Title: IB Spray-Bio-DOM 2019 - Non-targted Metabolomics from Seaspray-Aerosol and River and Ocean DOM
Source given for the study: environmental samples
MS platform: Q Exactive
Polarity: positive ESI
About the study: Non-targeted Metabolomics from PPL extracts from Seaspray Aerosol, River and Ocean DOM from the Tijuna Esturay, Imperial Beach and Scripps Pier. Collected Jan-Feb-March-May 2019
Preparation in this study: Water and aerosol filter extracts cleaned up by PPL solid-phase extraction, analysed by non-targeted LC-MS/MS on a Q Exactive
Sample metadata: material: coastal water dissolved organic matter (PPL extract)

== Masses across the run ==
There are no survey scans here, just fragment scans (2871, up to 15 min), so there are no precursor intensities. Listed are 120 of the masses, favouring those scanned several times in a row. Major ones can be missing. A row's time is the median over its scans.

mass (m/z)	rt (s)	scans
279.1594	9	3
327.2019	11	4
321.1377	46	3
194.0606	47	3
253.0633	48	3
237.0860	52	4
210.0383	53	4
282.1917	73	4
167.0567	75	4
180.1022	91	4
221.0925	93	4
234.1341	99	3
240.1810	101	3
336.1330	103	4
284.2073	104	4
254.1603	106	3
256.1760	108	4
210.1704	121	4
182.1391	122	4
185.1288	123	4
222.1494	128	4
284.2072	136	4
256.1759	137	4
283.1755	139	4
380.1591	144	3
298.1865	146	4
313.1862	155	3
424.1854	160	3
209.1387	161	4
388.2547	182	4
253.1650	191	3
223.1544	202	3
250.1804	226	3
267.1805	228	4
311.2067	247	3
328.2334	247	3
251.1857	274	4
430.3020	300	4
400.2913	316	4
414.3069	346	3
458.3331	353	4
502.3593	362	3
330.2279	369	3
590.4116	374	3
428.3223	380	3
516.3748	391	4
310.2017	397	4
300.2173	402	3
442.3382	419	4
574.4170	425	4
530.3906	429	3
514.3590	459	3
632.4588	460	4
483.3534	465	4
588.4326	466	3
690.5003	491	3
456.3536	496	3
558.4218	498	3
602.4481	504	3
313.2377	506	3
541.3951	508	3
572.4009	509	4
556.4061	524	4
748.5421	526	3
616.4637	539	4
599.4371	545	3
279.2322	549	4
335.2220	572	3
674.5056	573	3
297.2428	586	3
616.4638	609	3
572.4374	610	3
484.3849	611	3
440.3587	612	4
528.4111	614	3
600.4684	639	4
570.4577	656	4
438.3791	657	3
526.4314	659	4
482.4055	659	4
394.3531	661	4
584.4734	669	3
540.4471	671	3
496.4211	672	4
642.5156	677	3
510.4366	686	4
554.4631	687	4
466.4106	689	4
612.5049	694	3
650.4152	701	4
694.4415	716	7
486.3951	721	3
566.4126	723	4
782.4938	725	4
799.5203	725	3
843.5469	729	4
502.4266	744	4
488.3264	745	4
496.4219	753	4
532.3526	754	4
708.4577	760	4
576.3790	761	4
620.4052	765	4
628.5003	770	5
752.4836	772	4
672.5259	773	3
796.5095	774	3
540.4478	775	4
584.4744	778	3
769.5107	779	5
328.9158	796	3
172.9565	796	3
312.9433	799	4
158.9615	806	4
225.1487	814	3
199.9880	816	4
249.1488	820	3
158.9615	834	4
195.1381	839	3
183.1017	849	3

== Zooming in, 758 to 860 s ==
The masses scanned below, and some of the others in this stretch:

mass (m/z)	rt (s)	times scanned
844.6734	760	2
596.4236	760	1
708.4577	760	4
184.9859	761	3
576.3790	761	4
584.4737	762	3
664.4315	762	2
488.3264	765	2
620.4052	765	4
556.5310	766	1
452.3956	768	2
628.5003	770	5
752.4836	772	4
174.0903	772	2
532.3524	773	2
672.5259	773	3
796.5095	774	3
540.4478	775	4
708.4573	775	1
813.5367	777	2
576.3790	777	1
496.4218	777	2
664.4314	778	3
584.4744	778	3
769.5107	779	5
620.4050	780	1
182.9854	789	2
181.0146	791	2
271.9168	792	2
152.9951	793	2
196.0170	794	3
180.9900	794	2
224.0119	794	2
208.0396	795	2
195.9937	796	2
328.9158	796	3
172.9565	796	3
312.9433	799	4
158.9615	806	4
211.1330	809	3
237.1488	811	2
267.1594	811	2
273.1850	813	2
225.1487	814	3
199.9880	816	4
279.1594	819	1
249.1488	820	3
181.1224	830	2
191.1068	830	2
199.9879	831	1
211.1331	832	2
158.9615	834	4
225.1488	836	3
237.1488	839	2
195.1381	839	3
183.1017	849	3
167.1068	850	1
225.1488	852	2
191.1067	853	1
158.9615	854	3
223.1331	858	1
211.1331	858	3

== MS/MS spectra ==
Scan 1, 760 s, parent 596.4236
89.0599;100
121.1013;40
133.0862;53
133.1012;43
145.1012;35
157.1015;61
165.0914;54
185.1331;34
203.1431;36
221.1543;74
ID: Fragments with one fitting formula: 165.0914 C10H13O2+, 157.1015 C12H13+, 145.1012 C11H13+, 121.1013 C9H13+, 89.0599 C4H9O2+. Commonly read as 89.0599 (polyethylene glycol unit), though other structures fit.

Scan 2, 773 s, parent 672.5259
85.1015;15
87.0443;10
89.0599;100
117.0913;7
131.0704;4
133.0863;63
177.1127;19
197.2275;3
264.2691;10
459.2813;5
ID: C34H74NO11+; most likely C34H70O11 as [M+NH4]+. No structure assigned. (p = 0.89). Class: Organooxygen compounds.
Peak assignments: 85.1015: C6H13+; 87.0443: C4H7O2+; 89.0599: C4H9O2+; 117.0913: C6H13O2+; 131.0704: C6H11O3+; 177.1127: C8H17O4+; 264.2691: C18H34N+; 459.2813: C20H43O11+
Ranked candidates for C34H70O11 [M+NH4]+: 28% CCCCCCCCCCCCCCOCCOCCOCCOCCOCCOCCOCCOCCOCCOCCO; 5% CCCCCCCCCCCCC(C)OCCOCCOCCOCCOCCOCCOCCOCCOCCOCCO (in silico); 67% something else

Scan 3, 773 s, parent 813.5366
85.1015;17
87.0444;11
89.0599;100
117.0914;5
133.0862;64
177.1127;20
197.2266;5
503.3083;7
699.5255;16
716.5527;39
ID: Fragments with one fitting formula: 89.0599 C4H9O2+, 87.0444 C4H7O2+, 85.1015 C6H13+. Commonly read as 89.0599 (polyethylene glycol unit), though other structures fit.

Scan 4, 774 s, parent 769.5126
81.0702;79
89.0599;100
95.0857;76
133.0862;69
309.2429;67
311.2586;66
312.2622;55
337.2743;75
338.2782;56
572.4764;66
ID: Fragments with one fitting formula: 95.0857 C7H11+, 89.0599 C4H9O2+, 81.0702 C6H9+. Commonly read as 89.0599 (polyethylene glycol unit), though other structures fit.

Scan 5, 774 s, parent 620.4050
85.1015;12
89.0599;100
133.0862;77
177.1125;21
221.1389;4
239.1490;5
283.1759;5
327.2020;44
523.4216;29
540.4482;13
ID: Likely CCCCCCCCCCCCCCOCCOCCOCCOCCOCCOCCOCCOS(=O)(=O)O or a close isomer (C28H58O11S, [M+NH4]+). (p = 0.72). Class: Organic sulfuric acids and derivatives.
Peak assignments: 85.1015: C6H13+; 89.0599: C4H9O2+; 177.1125: C8H17O4+; 221.1389: C10H21O5+; 239.1490: C10H23O6+; 283.1759: C12H27O7+; 327.2020: C14H31O8+; 523.4216: C28H59O8+

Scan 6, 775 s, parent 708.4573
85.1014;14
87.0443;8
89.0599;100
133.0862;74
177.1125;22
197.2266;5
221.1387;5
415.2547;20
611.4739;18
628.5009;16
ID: C32H70NO13S+; most likely C32H66O13S as [M+NH4]+. No structure assigned. (p = 0.85). Class: Organic sulfuric acids and derivatives.
Peak assignments: 85.1014: C6H13+; 87.0443: C4H7O2+; 89.0599: C4H9O2+; 177.1125: C8H17O4+; 197.2266: C14H29+; 221.1387: C10H21O5+; 415.2547: C18H39O10+; 611.4739: C32H67O10+
Ranked candidates for C32H66O13S [M+NH4]+: 50% CCCCCCCCCCCCCCOCCOCCOCCOCCOCCOCCOCCOCCOCCOS(=O)(=O)O; 50% something else

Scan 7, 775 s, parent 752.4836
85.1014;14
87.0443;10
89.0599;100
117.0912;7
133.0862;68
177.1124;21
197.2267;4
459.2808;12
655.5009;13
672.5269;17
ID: Tentatively CCCCCCCCCCCCCCOCCOCCOCCOCCOCCOCCOCCOCCOCCOCCOS(=O)(=O)O or a related isomer (C34H70O14S, [M+NH4]+). (p = 0.57).
Peak assignments: 85.1014: C6H13+; 87.0443: C4H7O2+; 89.0599: C4H9O2+; 117.0912: C6H13O2+; 177.1124: C8H17O4+; 197.2267: C14H29+; 459.2808: C20H43O11+; 655.5009: C34H71O11+

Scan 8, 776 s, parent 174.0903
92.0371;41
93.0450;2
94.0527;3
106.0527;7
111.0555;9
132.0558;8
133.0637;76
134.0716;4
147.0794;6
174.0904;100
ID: Fragments with one fitting formula: 134.0716 C7H8N3+, 132.0558 C7H6N3+.

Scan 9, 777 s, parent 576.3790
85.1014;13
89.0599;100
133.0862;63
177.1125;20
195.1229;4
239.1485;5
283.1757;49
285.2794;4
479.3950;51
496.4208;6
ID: Tentatively CCCCCCCCCCCCCCOCCOCCOCCOCCOCCOCCOS(=O)(=O)O or a related isomer (C26H54O10S, [M+NH4]+). (p = 0.53). Class: Organic sulfuric acids and derivatives.
Peak assignments: 85.1014: C6H13+; 89.0599: C4H9O2+; 177.1125: C8H17O4+; 195.1229: C8H19O5+; 239.1485: C10H23O6+; 283.1757: C12H27O7+; 285.2794: C18H37O2+; 479.3950: C26H55O7+

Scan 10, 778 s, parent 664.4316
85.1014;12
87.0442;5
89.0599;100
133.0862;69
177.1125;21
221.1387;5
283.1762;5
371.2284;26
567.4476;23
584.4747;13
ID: Tentatively CCCCCCCCCCCCCCOCCOCCOCCOCCOCCOCCOCCOCCOS(=O)(=O)O or a related isomer (C30H62O12S, [M+NH4]+). (p = 0.69). Class: Organic sulfuric acids and derivatives.
Peak assignments: 85.1014: C6H13+; 87.0442: C4H7O2+; 89.0599: C4H9O2+; 177.1125: C8H17O4+; 221.1387: C10H21O5+; 283.1762: C12H27O7+; 371.2284: C16H35O9+; 567.4476: C30H63O9+

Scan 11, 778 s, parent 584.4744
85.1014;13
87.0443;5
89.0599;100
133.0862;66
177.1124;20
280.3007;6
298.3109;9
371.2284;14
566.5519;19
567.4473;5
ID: Tentatively CCCCCCCCCCCCCCOCCOCCOCCOCCOCCOCCOCCOCCO or a related isomer (C30H62O9, [M+NH4]+). (p = 0.53).
Peak assignments: 85.1014: C6H13+; 87.0443: C4H7O2+; 89.0599: C4H9O2+; 177.1124: C8H17O4+; 280.3007: C19H38N+; 298.3109: C19H40NO+; 371.2284: C16H35O9+; 567.4473: C30H63O9+
Ranked candidates for C30H62O9 [M+NH4]+: 37% CCCCCCCCCCCCCCOCCOCCOCCOCCOCCOCCOCCOCCO; 63% something else

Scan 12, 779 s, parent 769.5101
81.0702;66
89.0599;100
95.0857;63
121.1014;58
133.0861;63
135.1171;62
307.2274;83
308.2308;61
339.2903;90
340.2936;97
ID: Fragments with one fitting formula: 135.1171 C10H15+, 121.1014 C9H13+, 95.0857 C7H11+, 89.0599 C4H9O2+, 81.0702 C6H9+. Commonly read as 89.0599 (polyethylene glycol unit), though other structures fit.

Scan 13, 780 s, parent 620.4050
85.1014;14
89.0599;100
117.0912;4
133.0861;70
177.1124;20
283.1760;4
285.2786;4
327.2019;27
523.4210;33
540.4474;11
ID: Likely CCCCCCCCCCCCCCOCCOCCOCCOCCOCCOCCOCCOS(=O)(=O)O or a close isomer (C28H58O11S, [M+NH4]+). (p = 0.72). Class: Organic sulfuric acids and derivatives.
Peak assignments: 85.1014: C6H13+; 89.0599: C4H9O2+; 177.1124: C8H17O4+; 285.2786: C18H37O2+; 327.2019: C14H31O8+; 523.4210: C28H59O8+

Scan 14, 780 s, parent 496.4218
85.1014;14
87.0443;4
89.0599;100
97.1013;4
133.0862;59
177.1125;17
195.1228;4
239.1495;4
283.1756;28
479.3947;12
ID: C26H58NO7+; most likely C26H54O7 as [M+NH4]+. No structure assigned. (p = 0.90). Class: Organooxygen compounds.
Peak assignments: 85.1014: C6H13+; 97.1013: C7H13+; 283.1756: C12H27O7+; 479.3947: C26H55O7+

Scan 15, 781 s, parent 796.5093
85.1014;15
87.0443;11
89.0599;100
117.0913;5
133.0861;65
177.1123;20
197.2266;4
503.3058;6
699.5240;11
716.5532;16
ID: Tentatively CCCCCCCCCCCCCCOCCOCCOCCOCCOCCOCCOCCOCCOCCOCCOCCOS(=O)(=O)O or a related isomer (C36H74O15S, [M+NH4]+). (p = 0.57).
Peak assignments: 85.1014: C6H13+; 87.0443: C4H7O2+; 89.0599: C4H9O2+; 117.0913: C6H13O2+; 177.1123: C8H17O4+; 197.2266: C14H29+; 503.3058: C22H47O12+; 699.5240: C36H75O12+

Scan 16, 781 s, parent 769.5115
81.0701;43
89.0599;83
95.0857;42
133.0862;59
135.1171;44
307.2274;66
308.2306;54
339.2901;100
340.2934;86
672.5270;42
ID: Fragments with one fitting formula: 135.1171 C10H15+, 95.0857 C7H11+, 89.0599 C4H9O2+, 81.0701 C6H9+. Commonly read as 89.0599 (polyethylene glycol unit), though other structures fit.

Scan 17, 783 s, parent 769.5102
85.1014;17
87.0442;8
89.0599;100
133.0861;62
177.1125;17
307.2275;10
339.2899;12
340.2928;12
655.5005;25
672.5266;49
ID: Fragments with one fitting formula: 89.0599 C4H9O2+, 87.0442 C4H7O2+, 85.1014 C6H13+. Commonly read as 89.0599 (polyethylene glycol unit), though other structures fit.

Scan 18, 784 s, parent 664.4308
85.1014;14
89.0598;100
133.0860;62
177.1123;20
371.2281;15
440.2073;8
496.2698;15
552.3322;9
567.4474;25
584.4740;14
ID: C30H66NO12S+; most likely C30H62O12S as [M+NH4]+. No structure assigned. (p = 0.89). Class: Organic sulfuric acids and derivatives.
Peak assignments: 85.1014: C6H13+; 89.0598: C4H9O2+; 177.1123: C8H17O4+; 371.2281: C16H35O9+; 567.4474: C30H63O9+
Ranked candidates for C30H62O12S [M+NH4]+: 50% CCCCCCCCCCCCCCOCCOCCOCCOCCOCCOCCOCCOCCOS(=O)(=O)O; 50% something else

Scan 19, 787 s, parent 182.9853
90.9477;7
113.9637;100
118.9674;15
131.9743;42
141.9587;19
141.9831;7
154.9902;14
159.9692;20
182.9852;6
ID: Likely inorganic or metal-containing ion. (p = 0.80)

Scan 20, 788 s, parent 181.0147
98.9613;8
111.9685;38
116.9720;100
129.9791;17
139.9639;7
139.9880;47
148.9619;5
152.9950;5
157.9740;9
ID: Likely inorganic or metal-containing ion. (p = 0.80)

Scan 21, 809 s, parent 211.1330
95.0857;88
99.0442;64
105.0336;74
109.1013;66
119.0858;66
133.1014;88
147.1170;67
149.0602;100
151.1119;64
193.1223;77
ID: C12H19O3+; most likely C12H18O3 as [M+H]+. No structure assigned. (p = 0.88).
Peak assignments: 95.0857: C7H11+; 99.0442: C5H7O2+; 105.0336: C7H5O+; 109.1013: C8H13+; 119.0858: C9H11+; 147.1170: C11H15+; 149.0602: C9H9O2+; 151.1119: C10H15O+; 193.1223: C12H17O2+
Ranked candidates for C12H18O3 [M+H]+: 16% Jasmonic acid, CCC=CCC1C(=O)CCC1CC(=O)O; 84% something else

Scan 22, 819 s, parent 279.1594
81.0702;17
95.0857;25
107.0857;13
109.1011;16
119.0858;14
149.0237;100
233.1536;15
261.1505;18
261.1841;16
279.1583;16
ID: C16H23O4+; most likely C16H22O4 as [M+H]+. No structure assigned. (p = 1.00).
Peak assignments: 81.0702: C6H9+; 95.0857: C7H11+; 107.0857: C8H11+; 109.1011: C8H13+; 119.0858: C9H11+; 149.0237: C8H5O3+; 233.1536: C15H21O2+; 279.1583: precursor
Ranked candidates for C16H22O4 [M+H]+: 16% Dibutyl phthalate, CCCCOC(=O)c1ccccc1C(=O)OCCCC; 3% Octyl hydrogen phthalate, CCCCCCCCOC(=O)c1ccccc1C(=O)O; 81% something else

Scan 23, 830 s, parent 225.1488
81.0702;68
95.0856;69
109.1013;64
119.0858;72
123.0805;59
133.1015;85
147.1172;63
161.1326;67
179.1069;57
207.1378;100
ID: Ion formula C13H21O3+; adduct and structure open. (p = 1.00).
Peak assignments: 81.0702: C6H9+; 95.0856: C7H11+; 109.1013: C8H13+; 119.0858: C9H11+; 123.0805: C8H11O+; 147.1172: C11H15+; 161.1326: C12H17+; 179.1069: C11H15O2+; 207.1378: C13H19O2+

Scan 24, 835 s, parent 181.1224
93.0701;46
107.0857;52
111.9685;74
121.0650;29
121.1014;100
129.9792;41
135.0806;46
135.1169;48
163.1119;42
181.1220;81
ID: Ion formula C11H17O2+; adduct and structure open. (p = 1.00).
Peak assignments: 93.0701: C7H9+; 107.0857: C8H11+; 121.0650: C8H9O+; 121.1014: C9H13+; 135.0806: C9H11O+; 135.1169: C10H15+; 163.1119: C11H15O+; 181.1220: precursor
Ranked candidates for C11H16O2 [M+H]+: 34% Dihydroactinidiolide, CC1(C)CCCC2(C)OC(=O)C=C12; 66% something else

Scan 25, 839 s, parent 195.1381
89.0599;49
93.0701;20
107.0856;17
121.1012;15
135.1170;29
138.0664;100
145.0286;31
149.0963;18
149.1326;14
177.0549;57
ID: C12H19O2+; most likely C12H18O2 as [M+H]+. No structure assigned.

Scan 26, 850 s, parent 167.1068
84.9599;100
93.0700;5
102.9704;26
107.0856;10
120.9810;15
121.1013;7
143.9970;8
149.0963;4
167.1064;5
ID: C10H15O2+; most likely C10H14O2 as [M+H]+. No structure assigned. Some main peaks are unassigned, so the spectrum may be mixed.

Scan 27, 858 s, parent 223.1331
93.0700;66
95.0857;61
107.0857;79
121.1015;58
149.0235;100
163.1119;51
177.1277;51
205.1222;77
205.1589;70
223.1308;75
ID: Neutral losses: H2O to 205.1222, CH2O2 to 177.1277, C2H4O2 to 163.1119. Fragments with one fitting formula: 163.1119 C11H15O+, 121.1015 C9H13+, 107.0857 C8H11+, 95.0857 C7H11+, 93.0700 C7H9+.

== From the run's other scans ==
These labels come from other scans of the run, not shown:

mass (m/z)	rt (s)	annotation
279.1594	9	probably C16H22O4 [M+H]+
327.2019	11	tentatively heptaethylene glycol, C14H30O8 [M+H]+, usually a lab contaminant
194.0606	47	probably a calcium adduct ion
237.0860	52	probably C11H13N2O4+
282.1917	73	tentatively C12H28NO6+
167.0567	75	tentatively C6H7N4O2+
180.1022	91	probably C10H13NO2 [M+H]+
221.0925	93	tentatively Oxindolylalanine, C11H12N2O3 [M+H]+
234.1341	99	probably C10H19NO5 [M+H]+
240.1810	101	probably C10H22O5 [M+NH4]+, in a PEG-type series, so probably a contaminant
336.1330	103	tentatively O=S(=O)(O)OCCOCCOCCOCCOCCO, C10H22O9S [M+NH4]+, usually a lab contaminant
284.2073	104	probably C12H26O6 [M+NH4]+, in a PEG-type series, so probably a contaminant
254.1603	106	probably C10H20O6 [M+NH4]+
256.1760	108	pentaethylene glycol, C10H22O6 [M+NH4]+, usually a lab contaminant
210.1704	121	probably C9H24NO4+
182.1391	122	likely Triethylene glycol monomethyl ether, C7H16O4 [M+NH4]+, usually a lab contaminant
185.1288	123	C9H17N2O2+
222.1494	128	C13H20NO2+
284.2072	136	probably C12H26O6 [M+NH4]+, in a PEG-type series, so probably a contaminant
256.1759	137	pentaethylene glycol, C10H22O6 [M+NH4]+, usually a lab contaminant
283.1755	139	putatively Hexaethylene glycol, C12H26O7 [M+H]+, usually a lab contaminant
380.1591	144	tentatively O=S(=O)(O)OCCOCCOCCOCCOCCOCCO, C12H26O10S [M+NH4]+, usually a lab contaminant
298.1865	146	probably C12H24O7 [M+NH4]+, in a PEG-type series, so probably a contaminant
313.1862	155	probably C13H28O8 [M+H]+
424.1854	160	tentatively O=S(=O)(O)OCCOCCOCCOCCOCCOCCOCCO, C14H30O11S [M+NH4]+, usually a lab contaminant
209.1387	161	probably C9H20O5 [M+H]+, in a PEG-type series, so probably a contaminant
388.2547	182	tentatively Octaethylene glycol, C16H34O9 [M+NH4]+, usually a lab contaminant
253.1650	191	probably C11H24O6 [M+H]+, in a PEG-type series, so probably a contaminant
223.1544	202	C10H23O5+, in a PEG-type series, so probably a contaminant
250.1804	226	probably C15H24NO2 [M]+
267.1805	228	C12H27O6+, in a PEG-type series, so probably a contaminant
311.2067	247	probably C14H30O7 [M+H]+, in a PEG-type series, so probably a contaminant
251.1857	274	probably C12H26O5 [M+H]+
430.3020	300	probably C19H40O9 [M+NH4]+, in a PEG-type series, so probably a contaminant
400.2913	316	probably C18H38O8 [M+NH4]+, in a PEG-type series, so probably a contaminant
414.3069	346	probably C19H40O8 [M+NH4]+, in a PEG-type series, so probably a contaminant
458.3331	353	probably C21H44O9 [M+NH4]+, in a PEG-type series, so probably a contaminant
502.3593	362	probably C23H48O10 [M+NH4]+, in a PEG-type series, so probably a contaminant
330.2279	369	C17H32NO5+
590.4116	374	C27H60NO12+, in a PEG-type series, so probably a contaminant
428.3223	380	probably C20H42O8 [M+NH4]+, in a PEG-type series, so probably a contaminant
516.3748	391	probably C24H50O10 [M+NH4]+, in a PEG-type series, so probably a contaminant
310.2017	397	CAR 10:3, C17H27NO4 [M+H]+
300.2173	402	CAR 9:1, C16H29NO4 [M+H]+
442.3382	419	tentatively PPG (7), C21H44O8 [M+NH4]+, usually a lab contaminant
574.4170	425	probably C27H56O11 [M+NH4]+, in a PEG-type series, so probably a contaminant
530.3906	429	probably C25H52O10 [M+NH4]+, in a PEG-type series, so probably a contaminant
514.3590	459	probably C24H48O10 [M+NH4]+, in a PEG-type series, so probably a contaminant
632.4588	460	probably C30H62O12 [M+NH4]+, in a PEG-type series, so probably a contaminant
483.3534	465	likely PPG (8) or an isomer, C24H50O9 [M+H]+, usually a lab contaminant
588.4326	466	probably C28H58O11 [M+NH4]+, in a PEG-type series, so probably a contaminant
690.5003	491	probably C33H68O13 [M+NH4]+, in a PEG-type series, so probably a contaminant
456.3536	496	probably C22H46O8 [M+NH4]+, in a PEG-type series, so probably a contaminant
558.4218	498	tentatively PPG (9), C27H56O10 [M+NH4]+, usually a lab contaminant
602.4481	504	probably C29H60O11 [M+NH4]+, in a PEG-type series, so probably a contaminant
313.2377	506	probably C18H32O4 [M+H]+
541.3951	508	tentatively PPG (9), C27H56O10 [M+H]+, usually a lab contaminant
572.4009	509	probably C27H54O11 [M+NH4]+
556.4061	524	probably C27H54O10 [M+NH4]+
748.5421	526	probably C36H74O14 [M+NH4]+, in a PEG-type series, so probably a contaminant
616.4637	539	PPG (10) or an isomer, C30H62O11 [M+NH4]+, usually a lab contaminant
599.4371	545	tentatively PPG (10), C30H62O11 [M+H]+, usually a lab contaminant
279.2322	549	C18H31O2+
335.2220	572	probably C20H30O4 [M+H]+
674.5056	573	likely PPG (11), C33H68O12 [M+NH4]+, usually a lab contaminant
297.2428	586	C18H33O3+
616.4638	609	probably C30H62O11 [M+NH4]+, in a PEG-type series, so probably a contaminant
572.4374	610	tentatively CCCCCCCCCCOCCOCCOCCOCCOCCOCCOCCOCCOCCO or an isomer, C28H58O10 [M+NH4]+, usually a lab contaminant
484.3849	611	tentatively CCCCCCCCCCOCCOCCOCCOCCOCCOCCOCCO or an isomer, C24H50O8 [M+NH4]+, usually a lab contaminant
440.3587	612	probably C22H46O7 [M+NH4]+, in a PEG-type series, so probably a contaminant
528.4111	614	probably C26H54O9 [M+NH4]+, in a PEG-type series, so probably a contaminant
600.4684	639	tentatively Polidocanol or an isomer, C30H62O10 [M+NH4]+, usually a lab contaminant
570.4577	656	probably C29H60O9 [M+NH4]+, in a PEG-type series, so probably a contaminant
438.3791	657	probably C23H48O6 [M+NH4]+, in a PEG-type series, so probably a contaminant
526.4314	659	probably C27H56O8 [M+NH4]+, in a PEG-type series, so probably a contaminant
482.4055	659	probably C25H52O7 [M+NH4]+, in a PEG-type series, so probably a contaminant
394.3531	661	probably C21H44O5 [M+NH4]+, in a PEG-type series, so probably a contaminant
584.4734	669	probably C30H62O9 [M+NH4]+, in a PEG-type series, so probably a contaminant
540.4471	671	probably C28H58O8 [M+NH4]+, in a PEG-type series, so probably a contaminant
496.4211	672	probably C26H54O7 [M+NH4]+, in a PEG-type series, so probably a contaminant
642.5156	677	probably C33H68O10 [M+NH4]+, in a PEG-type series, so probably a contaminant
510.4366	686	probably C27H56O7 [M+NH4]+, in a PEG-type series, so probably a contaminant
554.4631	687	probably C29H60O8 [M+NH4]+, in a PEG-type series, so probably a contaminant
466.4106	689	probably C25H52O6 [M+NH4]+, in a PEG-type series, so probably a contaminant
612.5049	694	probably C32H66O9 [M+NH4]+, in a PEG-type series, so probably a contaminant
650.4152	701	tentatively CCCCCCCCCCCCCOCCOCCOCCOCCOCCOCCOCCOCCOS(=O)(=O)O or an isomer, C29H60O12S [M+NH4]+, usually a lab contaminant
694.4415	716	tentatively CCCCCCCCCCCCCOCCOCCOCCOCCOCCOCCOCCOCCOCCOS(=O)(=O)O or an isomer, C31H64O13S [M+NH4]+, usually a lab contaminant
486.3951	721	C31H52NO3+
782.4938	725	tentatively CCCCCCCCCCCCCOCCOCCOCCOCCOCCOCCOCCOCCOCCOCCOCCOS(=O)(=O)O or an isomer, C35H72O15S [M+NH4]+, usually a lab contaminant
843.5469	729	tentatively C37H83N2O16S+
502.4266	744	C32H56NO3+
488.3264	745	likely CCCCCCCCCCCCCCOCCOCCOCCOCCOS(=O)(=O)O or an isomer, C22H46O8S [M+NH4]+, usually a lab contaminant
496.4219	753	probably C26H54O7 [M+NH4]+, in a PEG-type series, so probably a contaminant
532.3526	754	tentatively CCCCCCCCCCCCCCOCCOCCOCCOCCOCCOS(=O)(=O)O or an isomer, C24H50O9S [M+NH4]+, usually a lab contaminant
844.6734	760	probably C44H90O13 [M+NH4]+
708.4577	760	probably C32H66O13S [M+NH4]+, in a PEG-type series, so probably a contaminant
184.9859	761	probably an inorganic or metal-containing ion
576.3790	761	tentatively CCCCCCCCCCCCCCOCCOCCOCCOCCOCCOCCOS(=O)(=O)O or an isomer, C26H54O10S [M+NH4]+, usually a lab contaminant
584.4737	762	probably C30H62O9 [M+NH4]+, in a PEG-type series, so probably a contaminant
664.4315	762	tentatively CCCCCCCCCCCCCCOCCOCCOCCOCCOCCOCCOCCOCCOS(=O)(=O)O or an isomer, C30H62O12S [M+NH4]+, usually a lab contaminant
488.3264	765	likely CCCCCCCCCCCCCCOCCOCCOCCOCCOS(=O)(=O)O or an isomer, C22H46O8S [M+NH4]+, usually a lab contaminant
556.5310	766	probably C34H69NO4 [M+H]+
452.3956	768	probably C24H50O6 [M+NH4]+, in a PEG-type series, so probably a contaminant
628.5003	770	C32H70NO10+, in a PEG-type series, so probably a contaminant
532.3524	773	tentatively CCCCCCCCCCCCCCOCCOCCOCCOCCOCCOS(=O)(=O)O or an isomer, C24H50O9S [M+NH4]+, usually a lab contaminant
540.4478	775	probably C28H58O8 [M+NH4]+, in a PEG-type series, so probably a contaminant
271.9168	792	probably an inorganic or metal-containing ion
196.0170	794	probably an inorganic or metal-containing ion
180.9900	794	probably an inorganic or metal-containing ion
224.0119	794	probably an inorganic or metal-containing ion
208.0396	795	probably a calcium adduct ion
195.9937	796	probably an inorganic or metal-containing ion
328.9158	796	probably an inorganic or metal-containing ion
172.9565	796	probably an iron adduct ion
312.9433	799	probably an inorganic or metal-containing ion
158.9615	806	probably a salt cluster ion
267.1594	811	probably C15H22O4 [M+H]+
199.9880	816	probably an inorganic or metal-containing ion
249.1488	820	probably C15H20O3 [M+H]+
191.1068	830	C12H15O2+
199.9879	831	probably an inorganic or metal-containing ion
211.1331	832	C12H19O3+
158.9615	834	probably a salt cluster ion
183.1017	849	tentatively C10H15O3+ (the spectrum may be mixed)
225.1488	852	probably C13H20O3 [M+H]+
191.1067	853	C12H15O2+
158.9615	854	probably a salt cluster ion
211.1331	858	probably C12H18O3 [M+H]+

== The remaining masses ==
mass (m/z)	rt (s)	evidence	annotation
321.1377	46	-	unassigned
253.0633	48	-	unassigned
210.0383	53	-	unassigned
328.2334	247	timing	probably [M+NH4]+ of the molecule that gives 311.2067 (C14H30O7), in a PEG-type series, so probably a contaminant
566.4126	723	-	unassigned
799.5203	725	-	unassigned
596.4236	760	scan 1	unassigned
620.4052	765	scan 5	likely CCCCCCCCCCCCCCOCCOCCOCCOCCOCCOCCOCCOS(=O)(=O)O or an isomer, C28H58O11S [M+NH4]+, usually a lab contaminant
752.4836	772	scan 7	tentatively CCCCCCCCCCCCCCOCCOCCOCCOCCOCCOCCOCCOCCOCCOCCOS(=O)(=O)O or an isomer, C34H70O14S [M+NH4]+, usually a lab contaminant
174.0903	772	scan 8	unassigned
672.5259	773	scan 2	probably C34H70O11 [M+NH4]+, in a PEG-type series, so probably a contaminant
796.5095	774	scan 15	tentatively CCCCCCCCCCCCCCOCCOCCOCCOCCOCCOCCOCCOCCOCCOCCOCCOS(=O)(=O)O or an isomer, C36H74O15S [M+NH4]+, usually a lab contaminant
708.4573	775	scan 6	probably C32H66O13S [M+NH4]+, in a PEG-type series, so probably a contaminant
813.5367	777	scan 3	unassigned
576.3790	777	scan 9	tentatively CCCCCCCCCCCCCCOCCOCCOCCOCCOCCOCCOS(=O)(=O)O or an isomer, C26H54O10S [M+NH4]+, usually a lab contaminant
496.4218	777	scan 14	probably C26H54O7 [M+NH4]+, in a PEG-type series, so probably a contaminant
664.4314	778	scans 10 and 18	tentatively CCCCCCCCCCCCCCOCCOCCOCCOCCOCCOCCOCCOCCOS(=O)(=O)O or an isomer, C30H62O12S [M+NH4]+, usually a lab contaminant
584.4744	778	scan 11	tentatively CCCCCCCCCCCCCCOCCOCCOCCOCCOCCOCCOCCOCCO or an isomer, C30H62O9 [M+NH4]+, usually a lab contaminant
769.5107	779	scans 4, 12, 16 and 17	unassigned
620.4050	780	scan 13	likely CCCCCCCCCCCCCCOCCOCCOCCOCCOCCOCCOCCOS(=O)(=O)O or an isomer, C28H58O11S [M+NH4]+, usually a lab contaminant
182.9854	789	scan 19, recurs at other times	probably an inorganic or metal-containing ion (perhaps background, or a peak's tail)
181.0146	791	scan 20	probably an inorganic or metal-containing ion
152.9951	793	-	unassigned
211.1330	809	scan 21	probably C12H18O3 [M+H]+
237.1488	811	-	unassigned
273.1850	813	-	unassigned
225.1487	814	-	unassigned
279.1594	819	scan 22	probably C16H22O4 [M+H]+
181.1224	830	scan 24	C11H17O2+
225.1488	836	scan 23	C13H21O3+
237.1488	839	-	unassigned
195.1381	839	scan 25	probably C12H18O2 [M+H]+
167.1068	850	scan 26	probably C10H14O2 [M+H]+ (the spectrum may be mixed)
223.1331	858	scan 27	unassigned

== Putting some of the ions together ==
- At 247 s, 2 masses probably come from one molecule, C14H30O7, in a PEG-type series, so probably a contaminant: 311.2067 [M+H]+ and 328.2334 [M+NH4]+.